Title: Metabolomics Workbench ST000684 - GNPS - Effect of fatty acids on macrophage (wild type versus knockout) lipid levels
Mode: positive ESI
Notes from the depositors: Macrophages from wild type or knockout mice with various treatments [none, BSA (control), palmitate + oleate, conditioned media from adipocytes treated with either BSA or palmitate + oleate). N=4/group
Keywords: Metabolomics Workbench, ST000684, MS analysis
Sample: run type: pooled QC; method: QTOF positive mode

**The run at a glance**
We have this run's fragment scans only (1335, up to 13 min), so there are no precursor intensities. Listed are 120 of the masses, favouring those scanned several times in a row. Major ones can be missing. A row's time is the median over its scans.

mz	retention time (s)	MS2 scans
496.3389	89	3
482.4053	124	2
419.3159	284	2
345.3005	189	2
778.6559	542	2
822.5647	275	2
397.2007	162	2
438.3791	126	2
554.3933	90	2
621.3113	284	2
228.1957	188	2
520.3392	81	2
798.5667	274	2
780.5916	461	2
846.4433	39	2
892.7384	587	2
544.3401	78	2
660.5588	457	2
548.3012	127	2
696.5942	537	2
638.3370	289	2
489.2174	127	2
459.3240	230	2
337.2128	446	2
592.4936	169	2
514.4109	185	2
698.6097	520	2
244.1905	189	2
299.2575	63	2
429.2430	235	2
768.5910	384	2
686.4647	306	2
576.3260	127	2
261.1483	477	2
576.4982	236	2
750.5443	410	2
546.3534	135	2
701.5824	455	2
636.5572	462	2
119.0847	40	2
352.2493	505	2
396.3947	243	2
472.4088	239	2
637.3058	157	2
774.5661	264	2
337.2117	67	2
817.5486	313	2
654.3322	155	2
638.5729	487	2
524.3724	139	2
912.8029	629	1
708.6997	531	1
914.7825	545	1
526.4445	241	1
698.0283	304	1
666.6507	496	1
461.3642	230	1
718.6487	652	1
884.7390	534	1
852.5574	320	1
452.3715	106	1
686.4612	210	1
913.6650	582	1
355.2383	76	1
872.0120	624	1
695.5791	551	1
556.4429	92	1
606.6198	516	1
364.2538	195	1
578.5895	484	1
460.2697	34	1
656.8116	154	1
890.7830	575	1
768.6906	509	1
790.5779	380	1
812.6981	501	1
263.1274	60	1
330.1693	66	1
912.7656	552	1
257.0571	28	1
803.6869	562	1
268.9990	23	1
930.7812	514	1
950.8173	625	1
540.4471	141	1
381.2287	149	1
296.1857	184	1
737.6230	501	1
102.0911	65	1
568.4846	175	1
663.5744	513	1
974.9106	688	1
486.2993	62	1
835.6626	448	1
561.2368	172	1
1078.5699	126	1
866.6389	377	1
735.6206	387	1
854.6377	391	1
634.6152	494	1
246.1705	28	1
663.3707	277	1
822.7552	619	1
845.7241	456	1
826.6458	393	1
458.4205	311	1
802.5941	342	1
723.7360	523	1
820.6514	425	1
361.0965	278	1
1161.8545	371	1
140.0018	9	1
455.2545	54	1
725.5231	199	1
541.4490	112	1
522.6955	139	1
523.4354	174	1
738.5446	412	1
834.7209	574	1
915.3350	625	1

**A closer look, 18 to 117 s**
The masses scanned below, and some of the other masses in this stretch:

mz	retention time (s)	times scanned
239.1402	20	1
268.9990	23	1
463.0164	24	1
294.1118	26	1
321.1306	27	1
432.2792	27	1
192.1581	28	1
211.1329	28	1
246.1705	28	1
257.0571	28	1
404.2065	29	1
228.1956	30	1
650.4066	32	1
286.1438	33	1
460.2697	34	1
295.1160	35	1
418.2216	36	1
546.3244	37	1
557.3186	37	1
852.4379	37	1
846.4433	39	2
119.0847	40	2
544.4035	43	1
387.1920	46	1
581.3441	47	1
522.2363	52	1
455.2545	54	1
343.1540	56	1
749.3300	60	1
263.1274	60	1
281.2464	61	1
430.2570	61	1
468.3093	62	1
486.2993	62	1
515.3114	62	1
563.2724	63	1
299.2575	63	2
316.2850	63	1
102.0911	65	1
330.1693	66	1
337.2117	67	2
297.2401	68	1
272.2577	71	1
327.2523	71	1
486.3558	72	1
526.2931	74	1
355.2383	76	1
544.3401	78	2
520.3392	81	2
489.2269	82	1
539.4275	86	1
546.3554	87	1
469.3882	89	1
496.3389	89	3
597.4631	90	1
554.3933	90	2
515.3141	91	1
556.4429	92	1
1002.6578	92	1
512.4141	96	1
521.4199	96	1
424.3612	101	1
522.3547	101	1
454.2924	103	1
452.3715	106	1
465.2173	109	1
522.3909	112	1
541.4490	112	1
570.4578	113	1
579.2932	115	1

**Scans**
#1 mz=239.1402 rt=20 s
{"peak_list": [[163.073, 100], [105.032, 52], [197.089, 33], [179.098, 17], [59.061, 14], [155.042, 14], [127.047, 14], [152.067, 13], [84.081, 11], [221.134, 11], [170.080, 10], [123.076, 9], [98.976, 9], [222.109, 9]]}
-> Small ions: 84.081 C5H10N+, 59.061 C2H7N2+. No formula scored well. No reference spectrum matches.

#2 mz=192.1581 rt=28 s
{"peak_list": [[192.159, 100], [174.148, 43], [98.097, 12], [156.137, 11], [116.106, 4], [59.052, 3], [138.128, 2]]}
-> [M+H]+, C9H21NO3, CC(O)CN(CC(C)O)CC(C)O, Triisopropanolamine [level 2].
Annotated peaks:
- 98.097 C6H12N+
- 116.106 C6H14NO+
- 138.128 C9H16N+
- 156.137 C9H18NO+
- 174.148 C9H20NO2+
- 192.159 C9H22NO3+ (precursor)

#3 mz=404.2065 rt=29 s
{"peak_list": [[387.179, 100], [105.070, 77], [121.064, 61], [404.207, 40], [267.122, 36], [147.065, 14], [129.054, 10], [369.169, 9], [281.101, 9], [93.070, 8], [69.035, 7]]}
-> C22H30NO6+; most likely C22H26O6 as [M+NH4]+. No structure assigned. Confidence 0.99.
Candidates for C22H26O6 [M+NH4]+, with the chance of each:
- 0.47 Cc1ccc(C2OC3COC(c4ccc(C)cc4)OC3C(C(O)CO)O2)cc1
- 0.06 Cc1cccc(C2OC3COC(c4cccc(C)c4)OC3C(C(O)CO)O2)c1
- 0.05 Cc1ccccc1C1OC2COC(c3ccccc3C)OC2C(C(O)CO)O1
- 0.04 Cc1ccc(C2OCC(C3OC(c4ccc(C)cc4)OC3C(O)CO)O2)cc1
- 0.38 something else
Annotated peaks:
- 93.070 C7H9+
- 105.070 C8H9+
- 121.064 C8H9O+
- 129.054 C6H9O3+
- 147.065 C6H11O4+
- 267.122 C14H19O5+
- 281.101 C14H17O6+
- 369.169 C22H25O5+
- 387.179 C22H27O6+
- 404.207 C22H30NO6+ (precursor)

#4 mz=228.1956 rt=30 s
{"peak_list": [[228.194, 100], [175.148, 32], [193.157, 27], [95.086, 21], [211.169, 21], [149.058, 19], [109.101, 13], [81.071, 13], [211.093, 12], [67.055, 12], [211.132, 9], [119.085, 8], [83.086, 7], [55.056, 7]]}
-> Ion formula C13H26NO2+; adduct and structure open. Confidence 1.00. Likely class: Fatty Acyls.
Annotated peaks:
- 81.071 C6H9+
- 83.086 C6H11+
- 95.086 C7H11+
- 109.101 C8H13+
- 119.085 C9H11+
- 175.148 C13H19+
- 193.157 C13H21O+
- 211.169 C13H23O2+
- 228.194 C13H26NO2+ (precursor)

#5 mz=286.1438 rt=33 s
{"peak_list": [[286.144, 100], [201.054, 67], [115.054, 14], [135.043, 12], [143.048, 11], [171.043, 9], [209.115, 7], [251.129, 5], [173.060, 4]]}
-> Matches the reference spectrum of Piperine. Formula C17H19NO3, ion [M+H]+, structure O=C(C=CC=Cc1ccc2c(c1)OCO2)N1CCCCC1.
Annotated peaks:
- 115.054 C9H7+
- 135.043 C8H7O2+
- 143.048 C10H7O+
- 171.043 C11H7O2+
- 173.060 C11H9O2+ (piece *C=CC=Cc1ccc2c(c1)OCO2)
- 201.054 C12H9O3+ (piece *C(=O)C=CC=Cc1ccc2c(c1)OCO2)
- 286.144 C17H20NO3+ (precursor)

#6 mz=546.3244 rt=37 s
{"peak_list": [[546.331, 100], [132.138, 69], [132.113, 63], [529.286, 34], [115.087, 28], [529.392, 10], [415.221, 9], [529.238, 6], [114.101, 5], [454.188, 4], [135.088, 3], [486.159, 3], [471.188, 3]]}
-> Small ions: 132.138 C7H18NO+, 132.113 C5H14N3O+, 115.087 C5H11N2O+, 114.101 C5H12N3+. No formula scored well. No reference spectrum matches.

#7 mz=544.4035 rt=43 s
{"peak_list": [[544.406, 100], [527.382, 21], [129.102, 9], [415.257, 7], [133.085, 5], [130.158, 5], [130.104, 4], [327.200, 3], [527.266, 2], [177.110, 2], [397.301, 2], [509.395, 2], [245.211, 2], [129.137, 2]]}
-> Best ion formula, uncertain: C26H58NO10+. This spectrum alone may not be enough to confirm it.

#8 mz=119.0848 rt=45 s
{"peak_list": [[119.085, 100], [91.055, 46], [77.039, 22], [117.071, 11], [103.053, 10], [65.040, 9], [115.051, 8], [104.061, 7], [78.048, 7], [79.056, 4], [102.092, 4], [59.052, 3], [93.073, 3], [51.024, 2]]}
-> Best ion formula, uncertain: C9H11+. Possibly formed in the source. Confidence 0.83.
Annotated peaks:
- 51.024 C4H3+
- 77.039 C6H5+
- 91.055 C7H7+
- 104.061 C8H8+•
- 119.085 C9H11+ (precursor)

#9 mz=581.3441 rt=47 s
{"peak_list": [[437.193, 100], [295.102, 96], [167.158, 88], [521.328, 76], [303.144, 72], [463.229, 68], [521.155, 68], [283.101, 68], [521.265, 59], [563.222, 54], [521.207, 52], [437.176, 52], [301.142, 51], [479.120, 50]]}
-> No formula scored well. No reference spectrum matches.

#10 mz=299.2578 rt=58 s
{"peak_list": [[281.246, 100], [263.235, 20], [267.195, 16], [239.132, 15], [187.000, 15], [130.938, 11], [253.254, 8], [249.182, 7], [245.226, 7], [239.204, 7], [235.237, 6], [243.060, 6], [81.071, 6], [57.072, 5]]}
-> C18H35O3+; most likely C18H34O3 as [M+H]+. No structure assigned. This scan alone may not settle the call. Confidence 0.87.
Candidates for C18H34O3 [M+H]+, with the chance of each:
- 0.25 FA 18:1+1O, CCCCCCCCC1OC1CCCCCCCC(=O)O
- 0.05 4-Oxooctadecanoic acid, CCCCCCCCCCCCCCC(=O)CCC(=O)O
- 0.03 12-Oxooctadecanoic acid, CCCCCCC(=O)CCCCCCCCCCC(=O)O
- 0.03 10-Oxooctadecanoic acid, CCCCCCCCC(=O)CCCCCCCCC(=O)O
- 0.64 something else
Annotated peaks:
- 245.226 C18H29+
- 281.246 C18H33O2+

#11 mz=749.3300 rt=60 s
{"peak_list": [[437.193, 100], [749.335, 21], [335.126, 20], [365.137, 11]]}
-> Ranked ion formulas (unconfirmed): C38H54O13P+, score 0.10. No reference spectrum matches.

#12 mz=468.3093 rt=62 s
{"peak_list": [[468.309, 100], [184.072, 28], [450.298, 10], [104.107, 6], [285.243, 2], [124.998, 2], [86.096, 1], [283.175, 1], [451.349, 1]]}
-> Fragments are those of a lysophosphatidylcholine. Mass fits LPC 14:0, C22H46NO7P, as [M+H]+.
Annotated peaks:
- 86.096 C5H12N+
- 104.107 C5H14NO+
- 184.072 C5H15NO4P+
- 285.243 C17H33O3+
- 450.298 C22H45NO6P+
- 468.309 C22H47NO7P+ (precursor)

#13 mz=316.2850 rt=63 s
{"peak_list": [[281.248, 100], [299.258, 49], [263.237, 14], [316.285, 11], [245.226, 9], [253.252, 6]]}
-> Elutes with scan 10, and the two masses fit one molecule, C18H34O3, as [M+H]+ there and [M+NH4]+ here. So this ion is probably C18H38NO3+.
Candidates for C18H34O3 [M+NH4]+, with the chance of each:
- 0.19 10-Oxooctadecanoic acid, CCCCCCCCC(=O)CCCCCCCCC(=O)O
- 0.13 FA 18:1+1O, CCCCCCCCC1OC1CCCCCCCC(=O)O
- 0.10 9-Oxooctadecanoic acid, CCCCCCCCCC(=O)CCCCCCCC(=O)O
- 0.03 8-oxo-octadecanoic acid, CCCCCCCCCCC(=O)CCCCCCC(=O)O
- 0.03 12-Oxooctadecanoic acid, CCCCCCC(=O)CCCCCCCCCCC(=O)O
- 0.52 something else
Annotated peaks:
- 245.226 C18H29+
- 253.252 C17H33O+
- 263.237 C18H31O+
- 281.248 C18H33O2+
- 299.258 C18H35O3+
- 316.285 C18H38NO3+ (precursor)

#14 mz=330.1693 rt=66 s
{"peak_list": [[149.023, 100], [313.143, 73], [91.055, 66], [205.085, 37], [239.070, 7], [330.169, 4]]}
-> [M+NH4]+ of C19H20O4: Benzyl butyl phthalate, CCCCOC(=O)c1ccccc1C(=O)OCc1ccccc1, or an isomer much like it. Confidence 0.99.
Annotated peaks:
- 91.055 C7H7+
- 149.023 C8H5O3+
- 205.085 C12H13O3+
- 313.143 C19H21O4+
- 330.169 C19H24NO4+ (precursor)

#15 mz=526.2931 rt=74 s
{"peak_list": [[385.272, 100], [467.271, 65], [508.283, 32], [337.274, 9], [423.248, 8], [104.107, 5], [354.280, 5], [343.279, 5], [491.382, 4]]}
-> Fragments are those of a lysophosphatidylethanolamine. Mass fits LPE 22:6, C27H44NO7P, as [M+H]+. Double-bond position and branching are not determined.
Annotated peaks:
- 337.274 C21H37O3+
- 354.280 C24H36NO+
- 423.248 C20H40O7P+
- 508.283 C27H43NO6P+

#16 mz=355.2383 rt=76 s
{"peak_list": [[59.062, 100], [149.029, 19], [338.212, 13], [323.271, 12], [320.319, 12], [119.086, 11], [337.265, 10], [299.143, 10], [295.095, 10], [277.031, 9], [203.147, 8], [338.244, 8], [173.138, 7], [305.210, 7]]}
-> Precursor loses NH3 to 338.212. Small ions: 119.086 C9H11+. No formula scored well. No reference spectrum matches.

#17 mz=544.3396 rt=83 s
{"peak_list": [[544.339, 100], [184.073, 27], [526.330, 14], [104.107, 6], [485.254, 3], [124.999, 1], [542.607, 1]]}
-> [M+H]+ of LPC 20:4, C28H50NO7P (rule-based lipid annotation).
Annotated peaks:
- 104.107 C5H14NO+
- 124.999 C2H6O4P+
- 184.073 C5H15NO4P+
- 526.330 C28H49NO6P+
- 544.339 C28H51NO7P+ (precursor)

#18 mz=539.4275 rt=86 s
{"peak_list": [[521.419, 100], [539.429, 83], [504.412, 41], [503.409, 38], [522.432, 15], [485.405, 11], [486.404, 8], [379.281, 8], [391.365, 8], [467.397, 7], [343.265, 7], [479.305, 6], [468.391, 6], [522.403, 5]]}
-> No formula scored well. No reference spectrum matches.

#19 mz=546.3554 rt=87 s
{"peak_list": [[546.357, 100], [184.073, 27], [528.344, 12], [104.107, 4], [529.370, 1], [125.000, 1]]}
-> Lipid: LPC 20:3 (C28H52NO7P, [M+H]+).
Annotated peaks:
- 104.107 C5H14NO+
- 125.000 C2H6O4P+
- 184.073 C5H15NO4P+
- 528.344 C28H51NO6P+
- 546.357 C28H53NO7P+ (precursor)

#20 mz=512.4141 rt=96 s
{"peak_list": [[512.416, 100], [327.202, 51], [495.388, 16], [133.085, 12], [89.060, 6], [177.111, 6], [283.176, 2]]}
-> C26H58NO8+; most likely C26H54O8 as [M+NH4]+. No structure assigned. Confidence 0.97.
Candidates for C26H54O8 [M+NH4]+, with the chance of each:
- 0.18 Dodecylheptaglycol, CCCCCCCCCCCCOCCOCCOCCOCCOCCOCCOCCO
- 0.07 CCCCCCCCCCC(C)OCCOCCOCCOCCOCCOCCOCCO (in silico)
- 0.06 CCCCCCCC(CCCC)OCCOCCOCCOCCOCCOCCOCCO
- 0.69 something else
Annotated peaks:
- 89.060 C4H9O2+
- 133.085 C6H13O3+
- 177.111 C8H17O4+
- 283.176 C12H27O7+
- 327.202 C14H31O8+
- 495.388 C26H55O8+
- 512.416 C26H58NO8+ (precursor)

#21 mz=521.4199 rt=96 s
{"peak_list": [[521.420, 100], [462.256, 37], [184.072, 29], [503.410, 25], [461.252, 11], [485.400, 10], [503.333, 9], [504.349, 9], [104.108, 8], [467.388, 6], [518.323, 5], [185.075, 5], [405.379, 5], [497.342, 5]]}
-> Precursor loses H2O to 503.410, 2 H2O to 485.400, 3 H2O to 467.388. Small ions: 104.108 C5H14NO+. No formula scored well. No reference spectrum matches.

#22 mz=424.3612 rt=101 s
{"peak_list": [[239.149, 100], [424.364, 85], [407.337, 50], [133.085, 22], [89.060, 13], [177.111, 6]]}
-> [M+NH4]+ of C22H46O6: Laureth-5, CCCCCCCCCCCCOCCOCCOCCOCCOCCO, or an isomer much like it. Confidence 0.95.
Candidates for C22H46O6 [M+NH4]+, with the chance of each:
- 0.46 Laureth-5, CCCCCCCCCCCCOCCOCCOCCOCCOCCO
- 0.04 CCCCCCCCCCC(C)OCCOCCOCCOCCOCCO
- 0.50 something else
Annotated peaks:
- 239.149 C10H23O6+
- 407.337 C22H47O6+
- 424.364 C22H50NO6+ (precursor)

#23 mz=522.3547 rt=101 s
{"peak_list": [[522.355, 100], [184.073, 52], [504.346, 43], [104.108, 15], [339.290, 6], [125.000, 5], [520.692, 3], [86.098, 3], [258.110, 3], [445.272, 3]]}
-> Level 3: LPC 18:1 | C26H52NO7P | [M+H]+.
Annotated peaks:
- 104.108 C5H14NO+
- 125.000 C2H6O4P+
- 184.073 C5H15NO4P+
- 258.110 C8H21NO6P+
- 339.290 C21H39O3+
- 445.272 C23H42O6P+
- 504.346 C26H51NO6P+
- 522.355 C26H53NO7P+ (precursor)

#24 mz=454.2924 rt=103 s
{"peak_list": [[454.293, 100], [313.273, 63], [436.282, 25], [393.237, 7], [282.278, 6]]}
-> Level 3: LPE 16:0 | C21H44NO7P | [M+H]+.
Annotated peaks:
- 282.278 C18H36NO+
- 313.273 C19H37O3+
- 393.237 C19H38O6P+
- 436.282 C21H43NO6P+
- 454.293 C21H45NO7P+ (precursor)

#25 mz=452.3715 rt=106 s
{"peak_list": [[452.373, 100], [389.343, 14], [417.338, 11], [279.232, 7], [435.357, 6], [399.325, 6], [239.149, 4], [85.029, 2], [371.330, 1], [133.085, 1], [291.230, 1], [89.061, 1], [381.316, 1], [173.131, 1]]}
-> C27H50NO4+; most likely C27H46O4 as [M+NH4]+. No structure assigned. Confidence 0.82.
Candidates for C27H46O4 [M+NH4]+, with the chance of each:
- 0.17 CC(C)CCCC(C)C1CCC2C3CC(=O)OC(C)(CCCCC(=O)O)C3CCC12C
- 0.11 CC(C)CCCC(C)C1CCC2C(CC(=O)O)C(C3(C)CCC(O)CC3=O)CCC12C
- 0.72 something else
Annotated peaks:
- 279.232 C18H31O2+
- 291.230 C19H31O2+
- 371.330 C26H43O+
- 381.316 C27H41O+
- 389.343 C26H45O2+
- 399.325 C27H43O2+
- 417.338 C27H45O3+
- 452.373 C27H50NO4+ (precursor)

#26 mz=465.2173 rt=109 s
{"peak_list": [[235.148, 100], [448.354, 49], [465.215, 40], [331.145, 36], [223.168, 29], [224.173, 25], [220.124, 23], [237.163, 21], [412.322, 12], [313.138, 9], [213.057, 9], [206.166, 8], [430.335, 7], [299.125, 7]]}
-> No formula scored well. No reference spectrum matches.

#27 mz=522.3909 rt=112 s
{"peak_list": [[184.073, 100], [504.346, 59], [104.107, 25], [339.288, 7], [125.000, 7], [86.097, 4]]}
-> A weak lead: LPC O-19:1, C27H56NO6P, [M+H]+. Confidence 0.72.
Annotated peaks:
- 86.097 C5H12N+
- 104.107 C5H14NO+
- 125.000 C2H6O4P+
- 184.073 C5H15NO4P+
- 339.288 C21H39O3+

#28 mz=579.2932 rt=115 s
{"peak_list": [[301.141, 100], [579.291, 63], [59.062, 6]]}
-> Ion formula C32H44NaO8+; adduct and structure open. Confidence 0.97.

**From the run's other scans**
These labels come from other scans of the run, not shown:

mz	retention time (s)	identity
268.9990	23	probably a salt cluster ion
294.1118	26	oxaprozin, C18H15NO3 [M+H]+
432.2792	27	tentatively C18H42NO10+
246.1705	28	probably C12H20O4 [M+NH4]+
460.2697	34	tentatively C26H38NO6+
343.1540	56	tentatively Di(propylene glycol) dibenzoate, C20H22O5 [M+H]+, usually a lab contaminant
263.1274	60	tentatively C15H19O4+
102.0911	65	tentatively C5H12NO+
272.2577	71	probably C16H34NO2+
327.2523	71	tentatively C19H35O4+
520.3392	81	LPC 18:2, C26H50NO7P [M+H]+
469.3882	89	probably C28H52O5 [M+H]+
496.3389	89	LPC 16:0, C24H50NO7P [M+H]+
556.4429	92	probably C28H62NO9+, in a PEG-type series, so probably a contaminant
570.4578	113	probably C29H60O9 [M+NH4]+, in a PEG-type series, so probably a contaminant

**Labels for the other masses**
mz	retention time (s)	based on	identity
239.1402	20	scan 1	no label
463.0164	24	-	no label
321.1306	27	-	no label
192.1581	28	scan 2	putatively Triisopropanolamine, C9H21NO3 [M+H]+, usually a lab contaminant
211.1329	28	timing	probably [M+H-H2O]+ of the molecule that gives 246.1705 (C12H20O4)
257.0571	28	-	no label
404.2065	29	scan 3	probably C22H26O6 [M+NH4]+
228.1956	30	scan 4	C13H26NO2+
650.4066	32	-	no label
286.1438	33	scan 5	putatively Piperine, C17H19NO3 [M+H]+
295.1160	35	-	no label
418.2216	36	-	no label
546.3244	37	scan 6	no label
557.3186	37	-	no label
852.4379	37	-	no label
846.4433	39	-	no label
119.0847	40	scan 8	tentatively C9H11+
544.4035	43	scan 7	tentatively C26H58NO10+
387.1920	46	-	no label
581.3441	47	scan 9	no label
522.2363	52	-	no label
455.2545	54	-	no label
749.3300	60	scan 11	no label
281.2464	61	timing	probably [M+H-H2O]+ of the molecule that gives 299.2575 (C18H34O3)
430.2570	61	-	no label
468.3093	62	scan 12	LPC 14:0, C22H46NO7P [M+H]+
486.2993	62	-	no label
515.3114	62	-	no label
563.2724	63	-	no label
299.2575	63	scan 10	probably C18H34O3 [M+H]+
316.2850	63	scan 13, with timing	probably [M+NH4]+ of the molecule that gives 299.2575 (C18H34O3)
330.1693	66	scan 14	Benzyl butyl phthalate or an isomer, C19H20O4 [M+NH4]+, usually a lab contaminant
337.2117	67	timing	probably [M+K]+ of the molecule that gives 299.2575 (C18H34O3)
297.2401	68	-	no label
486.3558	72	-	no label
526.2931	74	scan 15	LPE 22:6, C27H44NO7P [M+H]+
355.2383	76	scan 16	no label
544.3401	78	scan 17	LPC 20:4, C28H50NO7P [M+H]+
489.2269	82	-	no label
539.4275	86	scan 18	no label
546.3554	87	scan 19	LPC 20:3, C28H52NO7P [M+H]+
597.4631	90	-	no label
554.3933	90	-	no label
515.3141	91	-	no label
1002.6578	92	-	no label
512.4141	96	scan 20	probably C26H54O8 [M+NH4]+, in a PEG-type series, so probably a contaminant
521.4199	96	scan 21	no label
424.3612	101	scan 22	Laureth-5 or an isomer, C22H46O6 [M+NH4]+, usually a lab contaminant
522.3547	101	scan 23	LPC 18:1, C26H52NO7P [M+H]+
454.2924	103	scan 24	LPE 16:0, C21H44NO7P [M+H]+
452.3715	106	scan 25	probably C27H46O4 [M+NH4]+
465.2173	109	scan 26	no label
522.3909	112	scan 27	tentatively LPC O-19:1, C27H56NO6P [M+H]+
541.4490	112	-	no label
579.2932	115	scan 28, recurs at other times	C32H44NaO8+ (perhaps background, or a peak's tail)

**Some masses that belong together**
- At 28 s, 2 masses probably come from one molecule, C12H20O4: 246.1705 [M+NH4]+ and 211.1329 [M+H-H2O]+.
- At 63 s, 4 masses probably come from one molecule, C18H34O3: 299.2575 [M+H]+, 316.2850 [M+NH4]+, 337.2117 [M+K]+ and 281.2464 [M+H-H2O]+.